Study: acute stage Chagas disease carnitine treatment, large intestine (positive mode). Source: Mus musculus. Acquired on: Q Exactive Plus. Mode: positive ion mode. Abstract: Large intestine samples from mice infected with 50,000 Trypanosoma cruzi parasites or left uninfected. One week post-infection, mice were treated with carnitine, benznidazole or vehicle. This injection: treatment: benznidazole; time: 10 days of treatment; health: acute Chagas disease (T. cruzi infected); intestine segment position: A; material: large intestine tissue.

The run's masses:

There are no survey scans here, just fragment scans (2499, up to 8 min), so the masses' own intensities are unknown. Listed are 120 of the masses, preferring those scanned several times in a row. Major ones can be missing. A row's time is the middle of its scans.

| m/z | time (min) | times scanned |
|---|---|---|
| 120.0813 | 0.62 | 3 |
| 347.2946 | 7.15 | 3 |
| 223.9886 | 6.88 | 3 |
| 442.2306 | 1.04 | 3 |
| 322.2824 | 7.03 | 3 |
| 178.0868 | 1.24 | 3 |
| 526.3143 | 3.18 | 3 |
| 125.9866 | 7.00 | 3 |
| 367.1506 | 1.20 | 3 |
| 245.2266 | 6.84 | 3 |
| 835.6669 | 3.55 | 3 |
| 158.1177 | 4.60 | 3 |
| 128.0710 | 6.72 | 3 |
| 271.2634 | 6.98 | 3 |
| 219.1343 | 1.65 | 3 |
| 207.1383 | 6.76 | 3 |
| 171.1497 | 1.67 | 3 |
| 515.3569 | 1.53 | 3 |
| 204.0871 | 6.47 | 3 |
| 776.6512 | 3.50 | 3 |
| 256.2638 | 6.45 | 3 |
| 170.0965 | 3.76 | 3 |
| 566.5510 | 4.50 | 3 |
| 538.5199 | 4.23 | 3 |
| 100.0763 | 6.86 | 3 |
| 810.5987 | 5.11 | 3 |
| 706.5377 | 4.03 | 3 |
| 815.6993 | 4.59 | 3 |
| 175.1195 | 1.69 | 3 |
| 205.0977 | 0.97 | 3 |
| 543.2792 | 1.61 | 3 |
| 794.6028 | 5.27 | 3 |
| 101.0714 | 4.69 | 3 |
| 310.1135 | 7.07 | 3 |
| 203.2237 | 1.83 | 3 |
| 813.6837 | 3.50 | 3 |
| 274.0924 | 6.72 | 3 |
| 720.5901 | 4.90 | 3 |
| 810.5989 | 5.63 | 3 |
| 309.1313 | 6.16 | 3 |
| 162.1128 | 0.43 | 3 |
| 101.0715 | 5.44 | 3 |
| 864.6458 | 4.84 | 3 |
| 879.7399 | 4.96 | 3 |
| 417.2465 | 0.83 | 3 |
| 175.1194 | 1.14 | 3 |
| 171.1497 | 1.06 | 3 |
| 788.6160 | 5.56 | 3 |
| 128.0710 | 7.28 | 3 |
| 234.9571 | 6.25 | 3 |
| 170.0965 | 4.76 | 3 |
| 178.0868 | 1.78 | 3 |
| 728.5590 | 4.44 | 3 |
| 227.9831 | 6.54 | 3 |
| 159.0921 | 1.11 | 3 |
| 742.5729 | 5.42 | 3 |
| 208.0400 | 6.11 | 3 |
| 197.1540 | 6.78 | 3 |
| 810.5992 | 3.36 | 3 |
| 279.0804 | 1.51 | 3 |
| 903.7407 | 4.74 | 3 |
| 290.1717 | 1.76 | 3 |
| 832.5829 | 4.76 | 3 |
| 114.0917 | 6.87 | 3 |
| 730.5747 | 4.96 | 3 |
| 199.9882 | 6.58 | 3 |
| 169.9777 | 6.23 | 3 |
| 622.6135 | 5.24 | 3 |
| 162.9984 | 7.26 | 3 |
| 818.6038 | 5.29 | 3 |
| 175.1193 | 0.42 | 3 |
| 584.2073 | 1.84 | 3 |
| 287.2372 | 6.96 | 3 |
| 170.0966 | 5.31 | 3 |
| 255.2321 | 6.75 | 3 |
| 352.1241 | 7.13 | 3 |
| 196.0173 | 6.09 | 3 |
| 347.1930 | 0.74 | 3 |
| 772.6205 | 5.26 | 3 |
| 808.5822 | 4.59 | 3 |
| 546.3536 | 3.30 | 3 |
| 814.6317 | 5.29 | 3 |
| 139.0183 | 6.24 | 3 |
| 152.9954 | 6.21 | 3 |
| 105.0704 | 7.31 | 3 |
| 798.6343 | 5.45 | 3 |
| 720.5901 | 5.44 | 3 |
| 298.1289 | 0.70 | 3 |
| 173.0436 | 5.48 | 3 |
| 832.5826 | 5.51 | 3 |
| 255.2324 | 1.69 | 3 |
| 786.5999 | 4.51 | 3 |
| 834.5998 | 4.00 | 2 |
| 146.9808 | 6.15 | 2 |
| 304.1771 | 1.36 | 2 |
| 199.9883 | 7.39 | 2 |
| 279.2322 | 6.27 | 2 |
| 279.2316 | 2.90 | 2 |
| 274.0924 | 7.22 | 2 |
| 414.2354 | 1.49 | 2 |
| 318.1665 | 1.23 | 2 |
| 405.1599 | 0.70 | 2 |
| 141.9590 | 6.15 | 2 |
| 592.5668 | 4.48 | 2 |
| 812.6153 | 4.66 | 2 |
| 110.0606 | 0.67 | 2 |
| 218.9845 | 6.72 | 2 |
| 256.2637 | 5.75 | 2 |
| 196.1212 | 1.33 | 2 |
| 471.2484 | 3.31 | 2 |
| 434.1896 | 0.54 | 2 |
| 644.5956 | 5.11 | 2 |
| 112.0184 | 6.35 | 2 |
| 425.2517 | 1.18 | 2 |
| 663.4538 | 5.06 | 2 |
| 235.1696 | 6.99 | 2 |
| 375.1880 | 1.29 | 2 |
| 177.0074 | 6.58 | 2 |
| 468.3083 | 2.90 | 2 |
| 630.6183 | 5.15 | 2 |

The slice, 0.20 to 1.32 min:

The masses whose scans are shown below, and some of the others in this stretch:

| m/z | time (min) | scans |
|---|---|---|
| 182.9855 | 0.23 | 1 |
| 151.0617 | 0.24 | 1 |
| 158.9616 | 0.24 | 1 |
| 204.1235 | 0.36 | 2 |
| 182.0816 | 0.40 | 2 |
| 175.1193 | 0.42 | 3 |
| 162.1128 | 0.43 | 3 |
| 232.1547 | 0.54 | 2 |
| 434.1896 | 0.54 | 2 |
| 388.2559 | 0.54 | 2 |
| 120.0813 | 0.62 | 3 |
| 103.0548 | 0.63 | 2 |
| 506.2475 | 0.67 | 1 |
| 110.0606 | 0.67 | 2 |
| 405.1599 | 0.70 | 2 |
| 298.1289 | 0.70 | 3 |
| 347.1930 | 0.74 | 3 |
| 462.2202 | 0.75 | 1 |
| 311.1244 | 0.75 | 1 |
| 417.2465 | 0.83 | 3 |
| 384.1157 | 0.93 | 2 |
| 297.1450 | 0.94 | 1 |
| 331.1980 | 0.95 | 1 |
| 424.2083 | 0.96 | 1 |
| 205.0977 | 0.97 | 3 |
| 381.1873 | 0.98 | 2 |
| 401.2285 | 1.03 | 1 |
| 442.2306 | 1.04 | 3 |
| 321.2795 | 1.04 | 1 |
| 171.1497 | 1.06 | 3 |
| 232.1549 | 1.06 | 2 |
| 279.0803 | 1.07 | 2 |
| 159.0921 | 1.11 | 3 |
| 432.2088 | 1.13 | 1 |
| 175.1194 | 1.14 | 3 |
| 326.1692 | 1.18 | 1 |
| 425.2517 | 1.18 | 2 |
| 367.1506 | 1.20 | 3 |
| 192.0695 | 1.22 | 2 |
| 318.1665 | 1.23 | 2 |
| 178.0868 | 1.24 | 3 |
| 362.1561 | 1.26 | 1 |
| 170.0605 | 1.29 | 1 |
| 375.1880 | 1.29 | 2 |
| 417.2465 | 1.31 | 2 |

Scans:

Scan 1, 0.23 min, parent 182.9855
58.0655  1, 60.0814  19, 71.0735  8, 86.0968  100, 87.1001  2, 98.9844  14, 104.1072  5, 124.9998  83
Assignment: Probably not a sample metabolite as such: iron adduct ion, FeC5H7N2O2+. This scan alone may not settle the call.

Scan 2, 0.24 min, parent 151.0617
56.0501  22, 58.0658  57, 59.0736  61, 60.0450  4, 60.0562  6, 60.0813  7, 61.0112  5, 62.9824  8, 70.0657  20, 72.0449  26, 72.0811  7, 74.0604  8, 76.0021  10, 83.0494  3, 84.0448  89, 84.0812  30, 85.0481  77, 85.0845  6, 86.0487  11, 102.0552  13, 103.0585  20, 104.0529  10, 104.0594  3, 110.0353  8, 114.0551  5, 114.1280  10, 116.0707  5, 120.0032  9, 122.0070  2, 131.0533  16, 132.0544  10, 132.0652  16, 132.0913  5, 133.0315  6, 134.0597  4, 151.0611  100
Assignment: Ion formula probably C6H7N4O+. This scan alone may not settle the call. Some main peaks are unassigned, so the spectrum may be mixed.

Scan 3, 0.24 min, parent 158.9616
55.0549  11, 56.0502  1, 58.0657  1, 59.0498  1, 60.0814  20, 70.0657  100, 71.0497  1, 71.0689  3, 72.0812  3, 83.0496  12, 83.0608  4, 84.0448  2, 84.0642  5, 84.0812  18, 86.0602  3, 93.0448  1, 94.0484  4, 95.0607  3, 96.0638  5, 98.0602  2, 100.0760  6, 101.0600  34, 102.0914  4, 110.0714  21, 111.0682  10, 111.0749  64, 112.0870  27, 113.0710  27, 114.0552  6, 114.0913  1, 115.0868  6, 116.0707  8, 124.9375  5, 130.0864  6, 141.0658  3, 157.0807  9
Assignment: Likely salt cluster ion. This scan alone may not settle the call.

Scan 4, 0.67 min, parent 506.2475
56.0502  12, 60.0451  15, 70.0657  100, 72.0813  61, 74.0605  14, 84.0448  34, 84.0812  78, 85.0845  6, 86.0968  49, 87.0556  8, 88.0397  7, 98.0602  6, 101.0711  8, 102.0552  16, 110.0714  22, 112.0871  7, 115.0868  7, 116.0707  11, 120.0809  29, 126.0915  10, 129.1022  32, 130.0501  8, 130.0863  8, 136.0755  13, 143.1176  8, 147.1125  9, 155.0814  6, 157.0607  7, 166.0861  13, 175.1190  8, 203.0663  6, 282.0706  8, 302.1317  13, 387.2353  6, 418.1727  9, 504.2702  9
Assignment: Ion formula probably C20H36N5O10+. This ion alone may not settle the call.

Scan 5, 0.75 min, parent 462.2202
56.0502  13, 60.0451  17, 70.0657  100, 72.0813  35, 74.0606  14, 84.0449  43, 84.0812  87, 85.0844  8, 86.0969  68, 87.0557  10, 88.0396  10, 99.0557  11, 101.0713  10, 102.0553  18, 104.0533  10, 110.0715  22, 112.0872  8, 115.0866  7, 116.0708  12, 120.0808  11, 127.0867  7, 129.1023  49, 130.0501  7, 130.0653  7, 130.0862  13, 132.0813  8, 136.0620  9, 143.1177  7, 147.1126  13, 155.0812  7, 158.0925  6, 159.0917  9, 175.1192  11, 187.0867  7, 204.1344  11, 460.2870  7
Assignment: Fragments with one fitting formula: 86.0969 C5H12N+, 84.0812 C5H10N+, 84.0449 C4H6NO+, 72.0813 C4H10N+, 70.0657 C4H8N+. Possible markers: 86.0969 (leucine or isoleucine immonium), 84.0812 (lysine or pipecolate immonium), 84.0449 (glutamate or glutamine fragment). Tentative formulas, best first: C18H32N5O9+ 0.14.

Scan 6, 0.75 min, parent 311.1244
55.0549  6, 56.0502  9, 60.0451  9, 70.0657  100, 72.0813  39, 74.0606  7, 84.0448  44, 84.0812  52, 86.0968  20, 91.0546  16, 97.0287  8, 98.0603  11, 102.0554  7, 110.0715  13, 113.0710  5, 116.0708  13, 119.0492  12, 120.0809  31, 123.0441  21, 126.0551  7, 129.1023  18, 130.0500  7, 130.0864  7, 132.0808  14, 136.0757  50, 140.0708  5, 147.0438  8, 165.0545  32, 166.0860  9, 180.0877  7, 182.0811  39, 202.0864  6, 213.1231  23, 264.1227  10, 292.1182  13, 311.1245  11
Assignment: Mass differences fit C5H7NO3 to 182.0811. Fragments: 84.0812 C5H10N+, 70.0657 C4H8N+. C14H19N2O6+; most likely C14H18N2O6 as [M+H]+. No structure assigned.
Chance of each structure for C14H18N2O6 [M+H]+:
  Glutamyltyrosine, NC(CCC(=O)NC(Cc1ccc(O)cc1)C(=O)O)C(=O)O 0.25
  alpha-Glutamyl-Tyrosine, NC(CCC(=O)O)C(=O)NC(Cc1ccc(O)cc1)C(=O)O 0.06
  other 0.69

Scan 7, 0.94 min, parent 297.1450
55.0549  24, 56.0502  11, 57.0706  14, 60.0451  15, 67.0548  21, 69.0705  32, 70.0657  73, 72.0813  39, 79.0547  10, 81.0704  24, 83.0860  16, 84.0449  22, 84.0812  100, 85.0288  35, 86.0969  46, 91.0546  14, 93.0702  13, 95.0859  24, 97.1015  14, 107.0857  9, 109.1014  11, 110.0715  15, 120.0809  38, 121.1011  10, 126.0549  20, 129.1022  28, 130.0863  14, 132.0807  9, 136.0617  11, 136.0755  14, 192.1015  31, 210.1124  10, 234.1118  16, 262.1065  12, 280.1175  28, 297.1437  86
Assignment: Assigned ions: 84.0812 C5H10N+, 70.0657 C4H8N+. Ion formula probably C14H21N2O5+.

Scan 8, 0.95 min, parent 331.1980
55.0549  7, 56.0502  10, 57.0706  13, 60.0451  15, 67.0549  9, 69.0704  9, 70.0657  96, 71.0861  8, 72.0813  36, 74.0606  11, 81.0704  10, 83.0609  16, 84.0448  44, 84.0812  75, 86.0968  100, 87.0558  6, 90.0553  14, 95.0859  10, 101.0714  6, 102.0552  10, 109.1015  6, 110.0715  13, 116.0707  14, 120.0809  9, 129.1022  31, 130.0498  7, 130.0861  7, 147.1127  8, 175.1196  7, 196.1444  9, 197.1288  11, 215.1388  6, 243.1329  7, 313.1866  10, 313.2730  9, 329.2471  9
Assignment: Fragment formulas: 86.0968 C5H12N+, 84.0812 C5H10N+, 84.0448 C4H6NO+, 70.0657 C4H8N+. C14H27N4O5+; most likely C14H26N4O5 as [M+H]+. No structure assigned.
Chance of each structure for C14H26N4O5 [M+H]+:
  Leu-Gln-Ala, CC(C)CC(N)C(=O)NC(CCC(N)=O)C(=O)NC(C)C(=O)O 0.16
  Ile-Gln-Ala, CCC(C)C(N)C(=O)NC(CCC(N)=O)C(=O)NC(C)C(=O)O 0.06
  other 0.78

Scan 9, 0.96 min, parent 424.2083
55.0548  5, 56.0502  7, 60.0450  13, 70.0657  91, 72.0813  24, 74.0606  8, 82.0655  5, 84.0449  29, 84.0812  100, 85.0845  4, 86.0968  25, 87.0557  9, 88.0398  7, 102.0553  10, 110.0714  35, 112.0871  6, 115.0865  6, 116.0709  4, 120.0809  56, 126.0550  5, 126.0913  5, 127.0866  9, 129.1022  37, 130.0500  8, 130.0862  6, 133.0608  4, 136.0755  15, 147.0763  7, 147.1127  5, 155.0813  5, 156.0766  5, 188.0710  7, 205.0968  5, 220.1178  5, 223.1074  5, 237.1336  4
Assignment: Fragments with one fitting formula: 120.0809 C8H10N+, 110.0714 C5H8N3+, 84.0812 C5H10N+, 84.0449 C4H6NO+, 70.0657 C4H8N+. Possible markers: 120.0809 (phenylalanine immonium), 110.0714 (histidine immonium), 84.0812 (lysine or pipecolate immonium). Tentative formulas, best first: C20H30N3O7+ 0.47.

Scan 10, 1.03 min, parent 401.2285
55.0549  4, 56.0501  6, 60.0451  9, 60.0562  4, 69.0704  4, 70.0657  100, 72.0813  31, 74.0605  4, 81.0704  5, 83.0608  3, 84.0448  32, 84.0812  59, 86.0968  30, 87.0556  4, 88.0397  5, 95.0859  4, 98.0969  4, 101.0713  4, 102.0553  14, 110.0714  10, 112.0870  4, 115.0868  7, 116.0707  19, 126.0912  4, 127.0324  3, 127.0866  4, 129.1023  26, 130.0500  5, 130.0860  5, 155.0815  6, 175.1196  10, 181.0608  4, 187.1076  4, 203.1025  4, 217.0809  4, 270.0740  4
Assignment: Fragments with one fitting formula: 86.0968 C5H12N+, 84.0812 C5H10N+, 84.0448 C4H6NO+, 72.0813 C4H10N+, 70.0657 C4H8N+. Possible markers: 86.0968 (leucine or isoleucine immonium), 84.0812 (lysine or pipecolate immonium), 84.0448 (glutamate or glutamine fragment). Tentative formulas, best first: C19H33N2O7+ 0.47.

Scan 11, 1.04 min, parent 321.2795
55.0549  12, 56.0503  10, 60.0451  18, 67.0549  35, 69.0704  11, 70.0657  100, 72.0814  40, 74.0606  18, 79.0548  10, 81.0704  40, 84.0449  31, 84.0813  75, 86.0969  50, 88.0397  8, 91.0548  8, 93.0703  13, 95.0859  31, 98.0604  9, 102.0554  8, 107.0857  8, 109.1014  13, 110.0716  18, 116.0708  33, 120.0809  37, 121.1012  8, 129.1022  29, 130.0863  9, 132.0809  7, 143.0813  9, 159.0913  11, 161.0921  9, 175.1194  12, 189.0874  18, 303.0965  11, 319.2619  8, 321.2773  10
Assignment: Fragments with one fitting formula: 86.0969 C5H12N+, 84.0813 C5H10N+, 81.0704 C6H9+, 72.0814 C4H10N+, 70.0657 C4H8N+. Possible markers: 86.0969 (leucine or isoleucine immonium), 84.0813 (lysine or pipecolate immonium), 70.0657 (proline immonium).

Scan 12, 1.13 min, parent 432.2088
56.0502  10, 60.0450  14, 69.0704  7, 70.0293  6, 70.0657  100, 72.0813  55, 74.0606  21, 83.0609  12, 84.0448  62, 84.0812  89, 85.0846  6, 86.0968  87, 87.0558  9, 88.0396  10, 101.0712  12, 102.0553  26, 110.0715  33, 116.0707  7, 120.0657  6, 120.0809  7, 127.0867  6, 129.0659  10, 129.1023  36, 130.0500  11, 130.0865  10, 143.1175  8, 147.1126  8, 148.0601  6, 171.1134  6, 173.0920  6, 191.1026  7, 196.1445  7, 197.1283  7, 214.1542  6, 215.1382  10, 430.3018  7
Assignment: Fragments: 129.1023 C6H13N2O+, 86.0968 C5H12N+, 84.0812 C5H10N+, 84.0448 C4H6NO+, 72.0813 C4H10N+, 70.0657 C4H8N+. C17H30N5O8+; most likely C17H29N5O8 as [M+H]+. No structure assigned.

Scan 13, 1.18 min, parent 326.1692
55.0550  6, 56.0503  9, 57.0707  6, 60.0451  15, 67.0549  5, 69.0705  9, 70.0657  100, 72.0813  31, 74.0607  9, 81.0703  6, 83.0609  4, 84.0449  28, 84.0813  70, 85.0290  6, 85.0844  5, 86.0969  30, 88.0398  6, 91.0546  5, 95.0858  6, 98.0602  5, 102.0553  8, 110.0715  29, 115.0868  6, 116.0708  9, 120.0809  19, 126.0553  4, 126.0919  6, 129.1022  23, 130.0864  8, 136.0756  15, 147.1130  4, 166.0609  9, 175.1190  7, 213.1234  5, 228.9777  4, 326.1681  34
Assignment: Ion formula probably C13H25N3NaO5+. This ion alone may not settle the call.

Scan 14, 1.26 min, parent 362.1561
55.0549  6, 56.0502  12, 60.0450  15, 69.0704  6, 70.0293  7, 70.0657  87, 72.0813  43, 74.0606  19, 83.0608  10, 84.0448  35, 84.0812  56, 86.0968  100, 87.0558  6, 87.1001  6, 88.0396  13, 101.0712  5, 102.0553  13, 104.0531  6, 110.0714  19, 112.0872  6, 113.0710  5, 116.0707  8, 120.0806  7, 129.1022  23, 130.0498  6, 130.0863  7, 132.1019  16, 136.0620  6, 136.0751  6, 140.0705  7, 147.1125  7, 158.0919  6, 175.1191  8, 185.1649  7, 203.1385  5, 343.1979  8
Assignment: C14H24N3O8+; most likely C14H23N3O8 as [M+H]+. No structure assigned.
Chance of each structure for C14H23N3O8 [M+H]+:
  Asp-Asp-Ile, CCC(C)C(NC(=O)C(CC(=O)O)NC(=O)C(N)CC(=O)O)C(=O)O 0.08
  Asp-Asp-Leu, CC(C)CC(NC(=O)C(CC(=O)O)NC(=O)C(N)CC(=O)O)C(=O)O 0.06
  other 0.86

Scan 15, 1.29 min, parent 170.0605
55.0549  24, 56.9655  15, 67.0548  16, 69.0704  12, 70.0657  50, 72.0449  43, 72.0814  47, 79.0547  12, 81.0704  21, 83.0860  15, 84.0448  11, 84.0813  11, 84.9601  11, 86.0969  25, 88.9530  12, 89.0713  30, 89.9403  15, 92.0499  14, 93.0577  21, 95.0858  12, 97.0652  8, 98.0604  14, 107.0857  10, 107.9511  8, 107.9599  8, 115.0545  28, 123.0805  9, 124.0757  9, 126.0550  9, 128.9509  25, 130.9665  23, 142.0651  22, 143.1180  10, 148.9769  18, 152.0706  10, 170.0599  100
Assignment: Mass differences fit CO to 142.0651. Ion formula probably C11H8NO+. Possibly formed in the source.

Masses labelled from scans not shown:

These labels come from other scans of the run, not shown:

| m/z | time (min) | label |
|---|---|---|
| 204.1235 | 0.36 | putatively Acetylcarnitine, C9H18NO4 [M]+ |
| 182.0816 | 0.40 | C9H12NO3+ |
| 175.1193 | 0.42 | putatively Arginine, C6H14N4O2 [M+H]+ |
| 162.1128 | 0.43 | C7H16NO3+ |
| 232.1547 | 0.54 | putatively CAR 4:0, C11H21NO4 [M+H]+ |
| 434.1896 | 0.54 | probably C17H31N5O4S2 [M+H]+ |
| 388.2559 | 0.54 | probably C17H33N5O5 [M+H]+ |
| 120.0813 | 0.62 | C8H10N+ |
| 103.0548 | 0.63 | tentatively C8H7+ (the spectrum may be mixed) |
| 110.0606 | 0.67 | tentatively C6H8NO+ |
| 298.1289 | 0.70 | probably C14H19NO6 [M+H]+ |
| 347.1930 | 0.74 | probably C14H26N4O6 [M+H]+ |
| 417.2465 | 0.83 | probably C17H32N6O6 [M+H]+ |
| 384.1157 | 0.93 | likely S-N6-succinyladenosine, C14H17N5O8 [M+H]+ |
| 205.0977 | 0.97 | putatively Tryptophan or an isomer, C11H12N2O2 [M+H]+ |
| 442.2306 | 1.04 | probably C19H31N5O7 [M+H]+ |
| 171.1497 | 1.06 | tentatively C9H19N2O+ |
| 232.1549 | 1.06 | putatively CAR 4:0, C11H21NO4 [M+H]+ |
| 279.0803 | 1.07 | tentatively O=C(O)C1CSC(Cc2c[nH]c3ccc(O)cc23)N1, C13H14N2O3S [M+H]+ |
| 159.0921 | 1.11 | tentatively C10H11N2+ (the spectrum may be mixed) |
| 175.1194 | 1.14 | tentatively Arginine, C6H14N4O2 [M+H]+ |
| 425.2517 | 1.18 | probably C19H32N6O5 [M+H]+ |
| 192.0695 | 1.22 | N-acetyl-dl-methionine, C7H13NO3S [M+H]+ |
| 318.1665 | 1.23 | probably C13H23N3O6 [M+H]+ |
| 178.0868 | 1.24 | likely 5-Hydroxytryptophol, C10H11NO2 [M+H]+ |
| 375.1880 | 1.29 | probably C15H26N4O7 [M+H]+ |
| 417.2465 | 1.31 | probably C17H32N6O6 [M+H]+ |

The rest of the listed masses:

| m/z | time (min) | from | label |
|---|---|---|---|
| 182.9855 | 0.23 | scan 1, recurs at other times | probably an iron adduct ion (perhaps background, or a peak's tail) |
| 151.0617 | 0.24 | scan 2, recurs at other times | tentatively C6H7N4O+ (the spectrum may be mixed) (perhaps background, or a peak's tail) |
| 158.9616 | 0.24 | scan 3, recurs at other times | probably a salt cluster ion (perhaps background, or a peak's tail) |
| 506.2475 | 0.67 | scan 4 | tentatively C20H36N5O10+ |
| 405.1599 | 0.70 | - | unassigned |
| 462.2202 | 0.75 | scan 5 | unassigned |
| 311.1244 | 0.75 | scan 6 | probably C14H18N2O6 [M+H]+ |
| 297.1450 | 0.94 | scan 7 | tentatively C14H21N2O5+ |
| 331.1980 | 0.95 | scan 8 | probably C14H26N4O5 [M+H]+ |
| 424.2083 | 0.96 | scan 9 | unassigned |
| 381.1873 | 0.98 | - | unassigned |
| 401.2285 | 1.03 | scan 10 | unassigned |
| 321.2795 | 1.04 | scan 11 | unassigned |
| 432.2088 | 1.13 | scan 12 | probably C17H29N5O8 [M+H]+ |
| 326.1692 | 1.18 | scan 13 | tentatively C13H25N3NaO5+ |
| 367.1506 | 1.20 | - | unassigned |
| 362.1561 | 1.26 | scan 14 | probably C14H23N3O8 [M+H]+ |
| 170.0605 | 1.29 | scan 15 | tentatively C11H8NO+ |